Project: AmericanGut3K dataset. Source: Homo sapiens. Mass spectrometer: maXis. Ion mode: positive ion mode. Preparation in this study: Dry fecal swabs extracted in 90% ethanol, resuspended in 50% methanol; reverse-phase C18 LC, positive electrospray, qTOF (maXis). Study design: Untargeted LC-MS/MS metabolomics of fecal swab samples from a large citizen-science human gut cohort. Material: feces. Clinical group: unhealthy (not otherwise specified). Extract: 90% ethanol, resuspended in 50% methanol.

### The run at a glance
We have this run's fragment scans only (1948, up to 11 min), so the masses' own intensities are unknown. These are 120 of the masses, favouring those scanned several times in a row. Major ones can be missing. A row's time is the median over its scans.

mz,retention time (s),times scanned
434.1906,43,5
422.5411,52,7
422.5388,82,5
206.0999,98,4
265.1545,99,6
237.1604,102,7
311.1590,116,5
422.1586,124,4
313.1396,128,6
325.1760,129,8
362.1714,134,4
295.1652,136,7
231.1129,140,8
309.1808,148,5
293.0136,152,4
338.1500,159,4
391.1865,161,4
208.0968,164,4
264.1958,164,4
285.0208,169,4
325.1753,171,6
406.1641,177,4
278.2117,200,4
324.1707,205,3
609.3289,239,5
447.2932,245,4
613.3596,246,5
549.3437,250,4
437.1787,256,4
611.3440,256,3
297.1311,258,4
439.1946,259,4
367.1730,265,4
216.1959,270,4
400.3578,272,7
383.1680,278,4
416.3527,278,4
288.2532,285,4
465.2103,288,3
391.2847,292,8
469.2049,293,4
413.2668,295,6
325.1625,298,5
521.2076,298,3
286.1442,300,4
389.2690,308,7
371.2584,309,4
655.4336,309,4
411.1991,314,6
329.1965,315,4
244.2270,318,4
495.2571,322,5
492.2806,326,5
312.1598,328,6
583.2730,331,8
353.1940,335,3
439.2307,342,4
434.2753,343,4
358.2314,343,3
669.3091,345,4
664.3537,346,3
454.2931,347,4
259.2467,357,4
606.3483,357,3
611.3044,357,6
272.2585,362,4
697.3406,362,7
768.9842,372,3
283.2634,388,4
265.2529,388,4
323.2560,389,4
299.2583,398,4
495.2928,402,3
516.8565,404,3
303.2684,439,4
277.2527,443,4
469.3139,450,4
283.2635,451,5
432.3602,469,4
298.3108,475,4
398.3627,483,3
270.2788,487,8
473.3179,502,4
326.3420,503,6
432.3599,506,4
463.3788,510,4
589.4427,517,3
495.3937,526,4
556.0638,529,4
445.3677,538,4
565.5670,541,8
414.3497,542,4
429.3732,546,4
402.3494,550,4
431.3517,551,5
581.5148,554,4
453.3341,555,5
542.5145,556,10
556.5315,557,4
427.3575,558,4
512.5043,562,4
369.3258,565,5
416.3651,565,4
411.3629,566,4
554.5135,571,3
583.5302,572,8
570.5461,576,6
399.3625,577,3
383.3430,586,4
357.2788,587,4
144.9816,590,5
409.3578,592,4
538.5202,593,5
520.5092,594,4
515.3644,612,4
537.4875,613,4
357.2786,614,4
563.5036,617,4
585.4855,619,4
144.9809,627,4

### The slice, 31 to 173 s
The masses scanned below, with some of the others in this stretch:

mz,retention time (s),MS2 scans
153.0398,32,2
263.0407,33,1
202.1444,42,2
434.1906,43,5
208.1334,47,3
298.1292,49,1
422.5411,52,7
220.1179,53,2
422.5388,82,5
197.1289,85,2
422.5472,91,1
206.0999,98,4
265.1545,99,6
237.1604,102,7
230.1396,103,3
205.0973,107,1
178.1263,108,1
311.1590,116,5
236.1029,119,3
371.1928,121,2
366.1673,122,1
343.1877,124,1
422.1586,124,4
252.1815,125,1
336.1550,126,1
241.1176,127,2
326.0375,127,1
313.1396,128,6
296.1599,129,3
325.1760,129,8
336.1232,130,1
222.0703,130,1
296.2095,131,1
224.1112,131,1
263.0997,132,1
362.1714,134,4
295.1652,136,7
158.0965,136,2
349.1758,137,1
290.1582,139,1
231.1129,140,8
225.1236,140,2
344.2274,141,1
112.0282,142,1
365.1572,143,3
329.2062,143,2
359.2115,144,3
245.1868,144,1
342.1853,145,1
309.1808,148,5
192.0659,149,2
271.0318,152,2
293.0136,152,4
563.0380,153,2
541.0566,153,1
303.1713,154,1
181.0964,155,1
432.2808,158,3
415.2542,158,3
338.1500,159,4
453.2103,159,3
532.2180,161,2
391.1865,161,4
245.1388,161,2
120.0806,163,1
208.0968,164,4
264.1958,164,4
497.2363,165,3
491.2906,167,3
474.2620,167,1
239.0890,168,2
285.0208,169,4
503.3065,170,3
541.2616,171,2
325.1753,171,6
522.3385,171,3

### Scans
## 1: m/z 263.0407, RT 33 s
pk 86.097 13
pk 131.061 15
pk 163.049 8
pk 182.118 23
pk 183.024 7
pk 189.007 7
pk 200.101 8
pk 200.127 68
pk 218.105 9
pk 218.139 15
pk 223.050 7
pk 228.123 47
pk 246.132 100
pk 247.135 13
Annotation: No formula scored well. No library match.

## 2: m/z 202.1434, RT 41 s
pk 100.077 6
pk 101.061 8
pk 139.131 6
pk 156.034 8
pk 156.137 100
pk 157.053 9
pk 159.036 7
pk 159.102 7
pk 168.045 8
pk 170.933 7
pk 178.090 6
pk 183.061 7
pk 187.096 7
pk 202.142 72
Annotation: Losses from the precursor: CH2O2 to 156.137. By mass alone: 159.102 C8H15O3+. No formula scored well. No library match.

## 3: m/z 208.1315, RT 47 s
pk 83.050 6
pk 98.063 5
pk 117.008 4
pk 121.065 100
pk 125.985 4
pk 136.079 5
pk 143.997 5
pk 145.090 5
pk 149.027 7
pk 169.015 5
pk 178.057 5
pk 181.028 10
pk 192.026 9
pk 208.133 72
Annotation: By mass alone: 121.065 C8H9O+, 83.050 C5H7O+. No formula scored well. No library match.

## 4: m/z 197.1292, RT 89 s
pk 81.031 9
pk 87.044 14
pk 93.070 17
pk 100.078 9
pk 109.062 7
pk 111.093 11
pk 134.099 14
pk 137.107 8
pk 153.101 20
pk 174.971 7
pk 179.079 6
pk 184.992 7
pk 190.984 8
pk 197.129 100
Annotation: Losses from the precursor: C2H4O2 to 137.107. Tentative composition C10H17N2O2+. This scan alone may not settle the call.

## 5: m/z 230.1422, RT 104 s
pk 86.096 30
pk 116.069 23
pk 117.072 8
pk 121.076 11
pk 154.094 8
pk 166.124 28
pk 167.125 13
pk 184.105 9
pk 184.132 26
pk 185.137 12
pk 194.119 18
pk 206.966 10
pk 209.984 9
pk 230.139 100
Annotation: By mass alone: 86.096 C5H12N+. Possible markers: 86.096 (leucine or isoleucine immonium). No formula scored well. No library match.

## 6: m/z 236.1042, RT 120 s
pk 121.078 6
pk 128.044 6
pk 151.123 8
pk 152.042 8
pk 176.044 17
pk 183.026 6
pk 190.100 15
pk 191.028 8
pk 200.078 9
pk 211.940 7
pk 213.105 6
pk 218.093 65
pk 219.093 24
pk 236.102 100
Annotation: Losses from the precursor: H2O to 218.093. No formula scored well. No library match.

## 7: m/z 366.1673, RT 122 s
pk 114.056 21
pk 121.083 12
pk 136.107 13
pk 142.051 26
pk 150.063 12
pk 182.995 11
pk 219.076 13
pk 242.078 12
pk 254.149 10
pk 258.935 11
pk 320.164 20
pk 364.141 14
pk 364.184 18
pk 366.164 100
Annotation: By mass alone: 114.056 C5H8NO2+. No formula scored well. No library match.

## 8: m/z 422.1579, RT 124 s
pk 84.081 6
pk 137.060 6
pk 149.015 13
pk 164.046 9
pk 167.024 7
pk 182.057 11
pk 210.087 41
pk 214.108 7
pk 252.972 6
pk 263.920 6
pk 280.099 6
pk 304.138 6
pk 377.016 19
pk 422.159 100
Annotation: C19H25ClN5O4+; most likely C19H24ClN5O4 as [M+H]+. No structure assigned. This scan alone may not settle the call. (p = 0.72).
Possible structures for C19H24ClN5O4 [M+H]+ (probability):
  O=c1n(CCCN2CCN(c3ccc(O)c(Cl)c3)CC2)nc2n1C=CC(O)C2O (36%)
  none of these (64%)

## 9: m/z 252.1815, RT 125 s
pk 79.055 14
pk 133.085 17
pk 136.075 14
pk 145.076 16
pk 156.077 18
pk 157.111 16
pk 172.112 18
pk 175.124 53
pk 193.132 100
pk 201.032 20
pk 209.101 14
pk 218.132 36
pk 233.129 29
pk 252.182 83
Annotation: No formula scored well. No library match.

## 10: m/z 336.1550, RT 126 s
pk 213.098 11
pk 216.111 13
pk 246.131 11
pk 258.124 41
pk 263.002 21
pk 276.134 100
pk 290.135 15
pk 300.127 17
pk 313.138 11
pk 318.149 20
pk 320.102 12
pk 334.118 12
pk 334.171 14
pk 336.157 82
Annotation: Losses from the precursor: C2H4O2 to 276.134. No formula scored well. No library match.

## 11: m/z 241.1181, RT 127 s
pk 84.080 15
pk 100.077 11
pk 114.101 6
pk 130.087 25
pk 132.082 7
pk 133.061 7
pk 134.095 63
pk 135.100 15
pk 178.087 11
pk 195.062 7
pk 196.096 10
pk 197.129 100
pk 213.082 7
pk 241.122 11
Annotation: Losses from the precursor: CO2 to 197.129. C11H17N2O4+; most likely C11H16N2O4 as [M+H]+. No structure assigned. (p = 0.79)

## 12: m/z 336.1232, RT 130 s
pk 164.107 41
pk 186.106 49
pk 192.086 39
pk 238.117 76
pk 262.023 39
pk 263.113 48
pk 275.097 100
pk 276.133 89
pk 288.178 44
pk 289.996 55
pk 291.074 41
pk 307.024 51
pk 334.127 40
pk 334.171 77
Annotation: Tentative composition C20H18NO4+. May be an in-source fragment.

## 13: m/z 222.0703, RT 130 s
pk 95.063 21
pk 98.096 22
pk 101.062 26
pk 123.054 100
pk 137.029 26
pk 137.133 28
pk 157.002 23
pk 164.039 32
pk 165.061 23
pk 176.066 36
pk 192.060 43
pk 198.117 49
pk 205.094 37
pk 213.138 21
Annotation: Losses from the precursor: CH2O to 192.060. No formula scored well. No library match.

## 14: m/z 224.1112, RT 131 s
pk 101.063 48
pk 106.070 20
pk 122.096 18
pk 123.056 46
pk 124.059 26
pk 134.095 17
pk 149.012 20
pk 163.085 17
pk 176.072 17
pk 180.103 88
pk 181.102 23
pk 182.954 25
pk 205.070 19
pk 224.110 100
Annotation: By mass alone: 122.096 C8H12N+. No formula scored well. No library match.

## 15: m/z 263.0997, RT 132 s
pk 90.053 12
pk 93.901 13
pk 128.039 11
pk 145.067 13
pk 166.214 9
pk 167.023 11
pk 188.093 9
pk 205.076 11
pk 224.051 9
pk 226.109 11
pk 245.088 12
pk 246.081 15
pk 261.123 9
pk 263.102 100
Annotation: Tentative composition C11H16N2NaO4+. This ion alone may not settle the call.

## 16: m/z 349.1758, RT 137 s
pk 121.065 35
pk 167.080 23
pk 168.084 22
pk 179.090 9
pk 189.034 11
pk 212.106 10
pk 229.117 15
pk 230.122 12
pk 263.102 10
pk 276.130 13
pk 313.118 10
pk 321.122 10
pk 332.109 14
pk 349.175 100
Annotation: By mass alone: 121.065 C8H9O+. No formula scored well. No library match.

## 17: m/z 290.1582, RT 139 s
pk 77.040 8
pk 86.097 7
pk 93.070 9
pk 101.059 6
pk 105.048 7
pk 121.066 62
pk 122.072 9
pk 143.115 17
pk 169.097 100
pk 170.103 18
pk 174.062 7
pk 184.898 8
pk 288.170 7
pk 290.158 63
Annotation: By mass alone: 169.097 C8H13N2O2+, 93.070 C7H9+. No formula scored well. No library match.

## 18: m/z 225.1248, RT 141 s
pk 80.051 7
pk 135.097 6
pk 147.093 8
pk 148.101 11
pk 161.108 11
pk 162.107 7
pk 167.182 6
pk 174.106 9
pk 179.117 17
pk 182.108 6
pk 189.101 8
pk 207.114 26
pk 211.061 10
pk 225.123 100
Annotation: Losses from the precursor: H2O to 207.114, CH2O2 + H2O to 161.108. By mass alone: 161.108 C10H13N2+. No formula scored well. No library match.

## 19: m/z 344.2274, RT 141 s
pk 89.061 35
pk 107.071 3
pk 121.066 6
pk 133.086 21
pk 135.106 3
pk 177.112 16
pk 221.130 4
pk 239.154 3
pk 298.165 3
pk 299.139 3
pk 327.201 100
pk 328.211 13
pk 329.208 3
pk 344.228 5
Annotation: [M+NH4]+ of C14H30O8: heptaethylene glycol, OCCOCCOCCOCCOCCOCCOCCO. (p = 0.94). Class: Organooxygen compounds.
Possible structures for C14H30O8 [M+NH4]+ (probability):
  heptaethylene glycol, OCCOCCOCCOCCOCCOCCOCCO (94%)
  none of these (6%)

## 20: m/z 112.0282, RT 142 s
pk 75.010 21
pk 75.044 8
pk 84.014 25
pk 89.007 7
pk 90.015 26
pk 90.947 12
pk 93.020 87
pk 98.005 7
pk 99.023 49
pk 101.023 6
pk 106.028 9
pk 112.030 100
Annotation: No formula scored well. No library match.

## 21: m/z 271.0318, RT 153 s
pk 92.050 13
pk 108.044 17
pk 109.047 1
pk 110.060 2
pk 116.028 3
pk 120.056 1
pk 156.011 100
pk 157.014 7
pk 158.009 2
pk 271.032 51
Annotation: [M+H]+ of sulfamethizole (C9H10N4O2S2); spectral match. Cc1nnc(NS(=O)(=O)c2ccc(N)cc2)s1. Class: Benzenoids / Benzene and substituted derivatives.

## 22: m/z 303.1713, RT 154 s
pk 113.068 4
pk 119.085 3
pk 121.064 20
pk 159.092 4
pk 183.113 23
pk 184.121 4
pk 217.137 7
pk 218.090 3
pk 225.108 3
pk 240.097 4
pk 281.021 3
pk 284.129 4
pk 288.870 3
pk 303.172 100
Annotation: By mass alone: 159.092 C10H11N2+. Possible markers: 159.092 (tryptophan immonium). No formula scored well. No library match.

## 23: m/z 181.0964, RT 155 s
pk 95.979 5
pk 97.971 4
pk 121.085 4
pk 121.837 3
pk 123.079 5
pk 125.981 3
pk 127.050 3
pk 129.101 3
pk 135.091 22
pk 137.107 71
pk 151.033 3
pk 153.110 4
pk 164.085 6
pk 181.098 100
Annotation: Losses from the precursor: CO2 to 137.107, CH2O2 to 135.091. Tentative composition C9H13N2O2+. This scan alone may not settle the call. (p = 0.87)

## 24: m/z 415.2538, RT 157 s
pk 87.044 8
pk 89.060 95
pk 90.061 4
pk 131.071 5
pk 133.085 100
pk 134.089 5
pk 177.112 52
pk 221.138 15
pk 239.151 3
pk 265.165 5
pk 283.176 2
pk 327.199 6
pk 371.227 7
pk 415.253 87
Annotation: Level 2: Nonaethylene glycol | C18H38O10 | [M+H]+ | OCCOCCOCCOCCOCCOCCOCCOCCOCCO. Belongs to Organooxygen compounds.

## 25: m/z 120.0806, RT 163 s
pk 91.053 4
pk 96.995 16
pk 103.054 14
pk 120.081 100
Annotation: Losses from the precursor: NH3 to 103.054. Tentative composition C8H10N+. May be an in-source fragment.

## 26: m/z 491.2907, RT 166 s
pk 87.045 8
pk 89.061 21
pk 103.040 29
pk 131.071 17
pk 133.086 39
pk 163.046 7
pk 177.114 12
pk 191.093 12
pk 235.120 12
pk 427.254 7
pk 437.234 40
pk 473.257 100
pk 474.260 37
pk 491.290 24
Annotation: Tentative composition C28H44O5P+. This spectrum alone may not be enough to confirm it.

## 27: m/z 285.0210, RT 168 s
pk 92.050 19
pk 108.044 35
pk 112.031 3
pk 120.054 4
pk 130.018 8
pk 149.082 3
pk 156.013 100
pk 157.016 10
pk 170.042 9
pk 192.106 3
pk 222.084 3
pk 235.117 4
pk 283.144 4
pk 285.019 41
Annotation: [M+H]+ of C10H9ClN4O2S, probably Sulfachloropyridazine, Nc1ccc(S(=O)(=O)Nc2ccc(Cl)nn2)cc1.

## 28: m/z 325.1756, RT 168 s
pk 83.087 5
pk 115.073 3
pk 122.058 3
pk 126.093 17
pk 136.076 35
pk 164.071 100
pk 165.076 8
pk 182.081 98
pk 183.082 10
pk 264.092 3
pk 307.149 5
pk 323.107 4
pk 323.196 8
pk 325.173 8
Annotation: The ion is C16H25N2O5+. This scan alone may not settle the call. (p = 0.93)

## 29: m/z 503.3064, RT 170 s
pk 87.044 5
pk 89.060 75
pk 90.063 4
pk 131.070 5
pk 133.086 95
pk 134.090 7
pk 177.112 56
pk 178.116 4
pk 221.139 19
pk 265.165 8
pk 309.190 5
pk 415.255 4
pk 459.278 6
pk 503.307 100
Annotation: Assigned ions: 177.112 C8H17O4+, 133.086 C6H13O3+, 89.060 C4H9O2+. Putatively undecaethylene glycol (C22H46O12, [M+H]+): C(COCCOCCOCCOCCOCCOCCOCCOCCO)OCCOCCO. (Organooxygen compounds)

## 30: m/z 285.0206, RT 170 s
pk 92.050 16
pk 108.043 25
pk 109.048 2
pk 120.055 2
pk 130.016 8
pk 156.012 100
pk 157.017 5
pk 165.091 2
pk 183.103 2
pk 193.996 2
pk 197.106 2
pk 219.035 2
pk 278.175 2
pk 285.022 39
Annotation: [M+H]+ of Sulfachloropyridazine (C10H9ClN4O2S); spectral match. Nc1ccc(S(=O)(=O)Nc2ccc(Cl)nn2)cc1 The spectrum does not separate it from Sulfaclozine (Nc1ccc(S(=O)(=O)Nc2cncc(Cl)n2)cc1). Compound class: Benzenoids / Benzene and substituted derivatives.

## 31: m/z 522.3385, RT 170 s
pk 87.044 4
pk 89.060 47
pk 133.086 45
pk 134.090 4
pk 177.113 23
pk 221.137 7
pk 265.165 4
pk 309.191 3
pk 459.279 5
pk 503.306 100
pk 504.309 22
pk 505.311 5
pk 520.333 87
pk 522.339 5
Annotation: By mass alone: 133.086 C6H13O3+, 89.060 C4H9O2+. Possible markers: 133.086 (polyethylene glycol unit), 89.060 (polyethylene glycol unit). No formula scored well. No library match.

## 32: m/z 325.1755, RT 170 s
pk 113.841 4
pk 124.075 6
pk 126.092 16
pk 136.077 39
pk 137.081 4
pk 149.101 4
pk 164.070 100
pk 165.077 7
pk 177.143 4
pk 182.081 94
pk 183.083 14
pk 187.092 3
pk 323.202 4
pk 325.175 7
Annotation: Tentative composition C16H25N2O5+. This ion alone may not settle the call. (p = 0.66)

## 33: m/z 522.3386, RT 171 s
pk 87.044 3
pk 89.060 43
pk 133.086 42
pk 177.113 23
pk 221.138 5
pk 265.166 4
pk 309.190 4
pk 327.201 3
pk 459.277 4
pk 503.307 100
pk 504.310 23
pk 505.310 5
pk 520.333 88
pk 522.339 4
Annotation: By mass alone: 133.086 C6H13O3+, 89.060 C4H9O2+. Possible markers: 133.086 (polyethylene glycol unit), 89.060 (polyethylene glycol unit). No formula scored well. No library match.

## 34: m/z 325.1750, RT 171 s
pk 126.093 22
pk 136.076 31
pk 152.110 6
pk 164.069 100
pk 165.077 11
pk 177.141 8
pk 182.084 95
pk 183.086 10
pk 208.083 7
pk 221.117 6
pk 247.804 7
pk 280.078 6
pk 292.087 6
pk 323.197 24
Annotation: Tentative composition C16H25N2O5+. This scan alone may not settle the call.

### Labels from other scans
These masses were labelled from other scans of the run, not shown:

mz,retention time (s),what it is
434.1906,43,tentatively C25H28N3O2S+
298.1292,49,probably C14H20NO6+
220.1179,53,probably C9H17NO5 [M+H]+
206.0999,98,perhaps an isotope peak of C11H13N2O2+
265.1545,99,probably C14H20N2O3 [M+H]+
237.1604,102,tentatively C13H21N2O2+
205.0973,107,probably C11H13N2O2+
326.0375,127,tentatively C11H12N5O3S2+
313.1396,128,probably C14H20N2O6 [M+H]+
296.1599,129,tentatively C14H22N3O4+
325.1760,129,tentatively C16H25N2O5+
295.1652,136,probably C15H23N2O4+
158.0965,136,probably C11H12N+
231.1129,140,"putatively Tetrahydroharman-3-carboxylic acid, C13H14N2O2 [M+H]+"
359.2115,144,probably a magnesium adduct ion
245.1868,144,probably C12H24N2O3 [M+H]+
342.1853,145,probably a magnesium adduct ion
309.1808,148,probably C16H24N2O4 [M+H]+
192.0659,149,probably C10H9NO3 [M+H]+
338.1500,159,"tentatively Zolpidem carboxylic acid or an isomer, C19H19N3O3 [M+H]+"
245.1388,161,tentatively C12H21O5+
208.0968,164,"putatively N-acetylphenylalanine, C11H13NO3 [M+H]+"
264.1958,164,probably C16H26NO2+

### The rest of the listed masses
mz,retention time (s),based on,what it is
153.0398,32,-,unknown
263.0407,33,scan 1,unknown
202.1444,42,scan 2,unknown
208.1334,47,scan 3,unknown
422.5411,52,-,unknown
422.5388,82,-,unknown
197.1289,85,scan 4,tentatively C10H17N2O2+
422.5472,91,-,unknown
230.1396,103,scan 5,unknown
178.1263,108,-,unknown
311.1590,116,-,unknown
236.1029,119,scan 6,unknown
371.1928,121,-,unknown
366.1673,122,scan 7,unknown
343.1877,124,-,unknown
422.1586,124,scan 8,probably C19H24ClN5O4 [M+H]+
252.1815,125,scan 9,unknown
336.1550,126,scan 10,unknown
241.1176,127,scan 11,probably C11H16N2O4 [M+H]+
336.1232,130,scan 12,tentatively C20H18NO4+
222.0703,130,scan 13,unknown
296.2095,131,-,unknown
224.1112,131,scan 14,unknown
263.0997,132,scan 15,tentatively C11H16N2NaO4+
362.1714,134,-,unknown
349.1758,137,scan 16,unknown
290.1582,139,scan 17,unknown
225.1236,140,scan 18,unknown
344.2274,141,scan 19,"heptaethylene glycol, C14H30O8 [M+NH4]+, usually a lab contaminant"
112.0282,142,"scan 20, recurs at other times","unknown (perhaps background, or a peak's tail)"
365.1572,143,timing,"probably [M+K]+ of the molecule that gives 344.2274 (heptaethylene glycol), usually a lab contaminant"
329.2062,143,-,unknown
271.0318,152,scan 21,"putatively sulfamethizole, C9H10N4O2S2 [M+H]+, often an added standard"
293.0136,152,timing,"probably [M+Na]+ of the molecule that gives 271.0318 (putatively sulfamethizole), often an added standard"
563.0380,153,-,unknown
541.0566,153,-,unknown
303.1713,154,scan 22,unknown
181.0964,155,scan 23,tentatively C9H13N2O2+
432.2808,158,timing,"probably [M+NH4]+ of the molecule that gives 415.2542 (putatively Nonaethylene glycol), usually a lab contaminant"
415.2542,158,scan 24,"putatively Nonaethylene glycol, C18H38O10 [M+H]+, usually a lab contaminant"
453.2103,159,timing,"probably [M+K]+ of the molecule that gives 415.2542 (putatively Nonaethylene glycol), usually a lab contaminant"
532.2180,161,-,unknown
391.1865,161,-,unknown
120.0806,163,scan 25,tentatively C8H10N+
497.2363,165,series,"likely an ethoxylated polymer, in a series 44.026 Da apart in neutral mass"
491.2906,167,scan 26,tentatively C28H44O5P+
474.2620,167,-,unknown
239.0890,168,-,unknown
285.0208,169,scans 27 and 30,"likely Sulfachloropyridazine, C10H9ClN4O2S [M+H]+, often an added standard"
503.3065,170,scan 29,"putatively undecaethylene glycol, C22H46O12 [M+H]+, usually a lab contaminant"
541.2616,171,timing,"probably [M+K]+ of the molecule that gives 503.3065 (putatively undecaethylene glycol), usually a lab contaminant"
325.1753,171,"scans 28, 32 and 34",probably C16H25N2O5+
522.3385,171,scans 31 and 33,unknown

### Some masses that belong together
- At 141 s, 2 masses probably come from one molecule, heptaethylene glycol (C14H30O8), usually a lab contaminant: 344.2274 [M+NH4]+ and 365.1572 [M+K]+.
- At 152 s, 2 masses probably come from one molecule, putatively sulfamethizole (C9H10N4O2S2), often an added standard: 271.0318 [M+H]+ and 293.0136 [M+Na]+.
- At 158 s, 3 masses probably come from one molecule, putatively Nonaethylene glycol (C18H38O10), usually a lab contaminant: 415.2542 [M+H]+, 432.2808 [M+NH4]+ and 453.2103 [M+K]+.
- At 170 s, 2 masses probably come from one molecule, putatively undecaethylene glycol (C22H46O12), usually a lab contaminant: 503.3065 [M+H]+ and 541.2616 [M+K]+.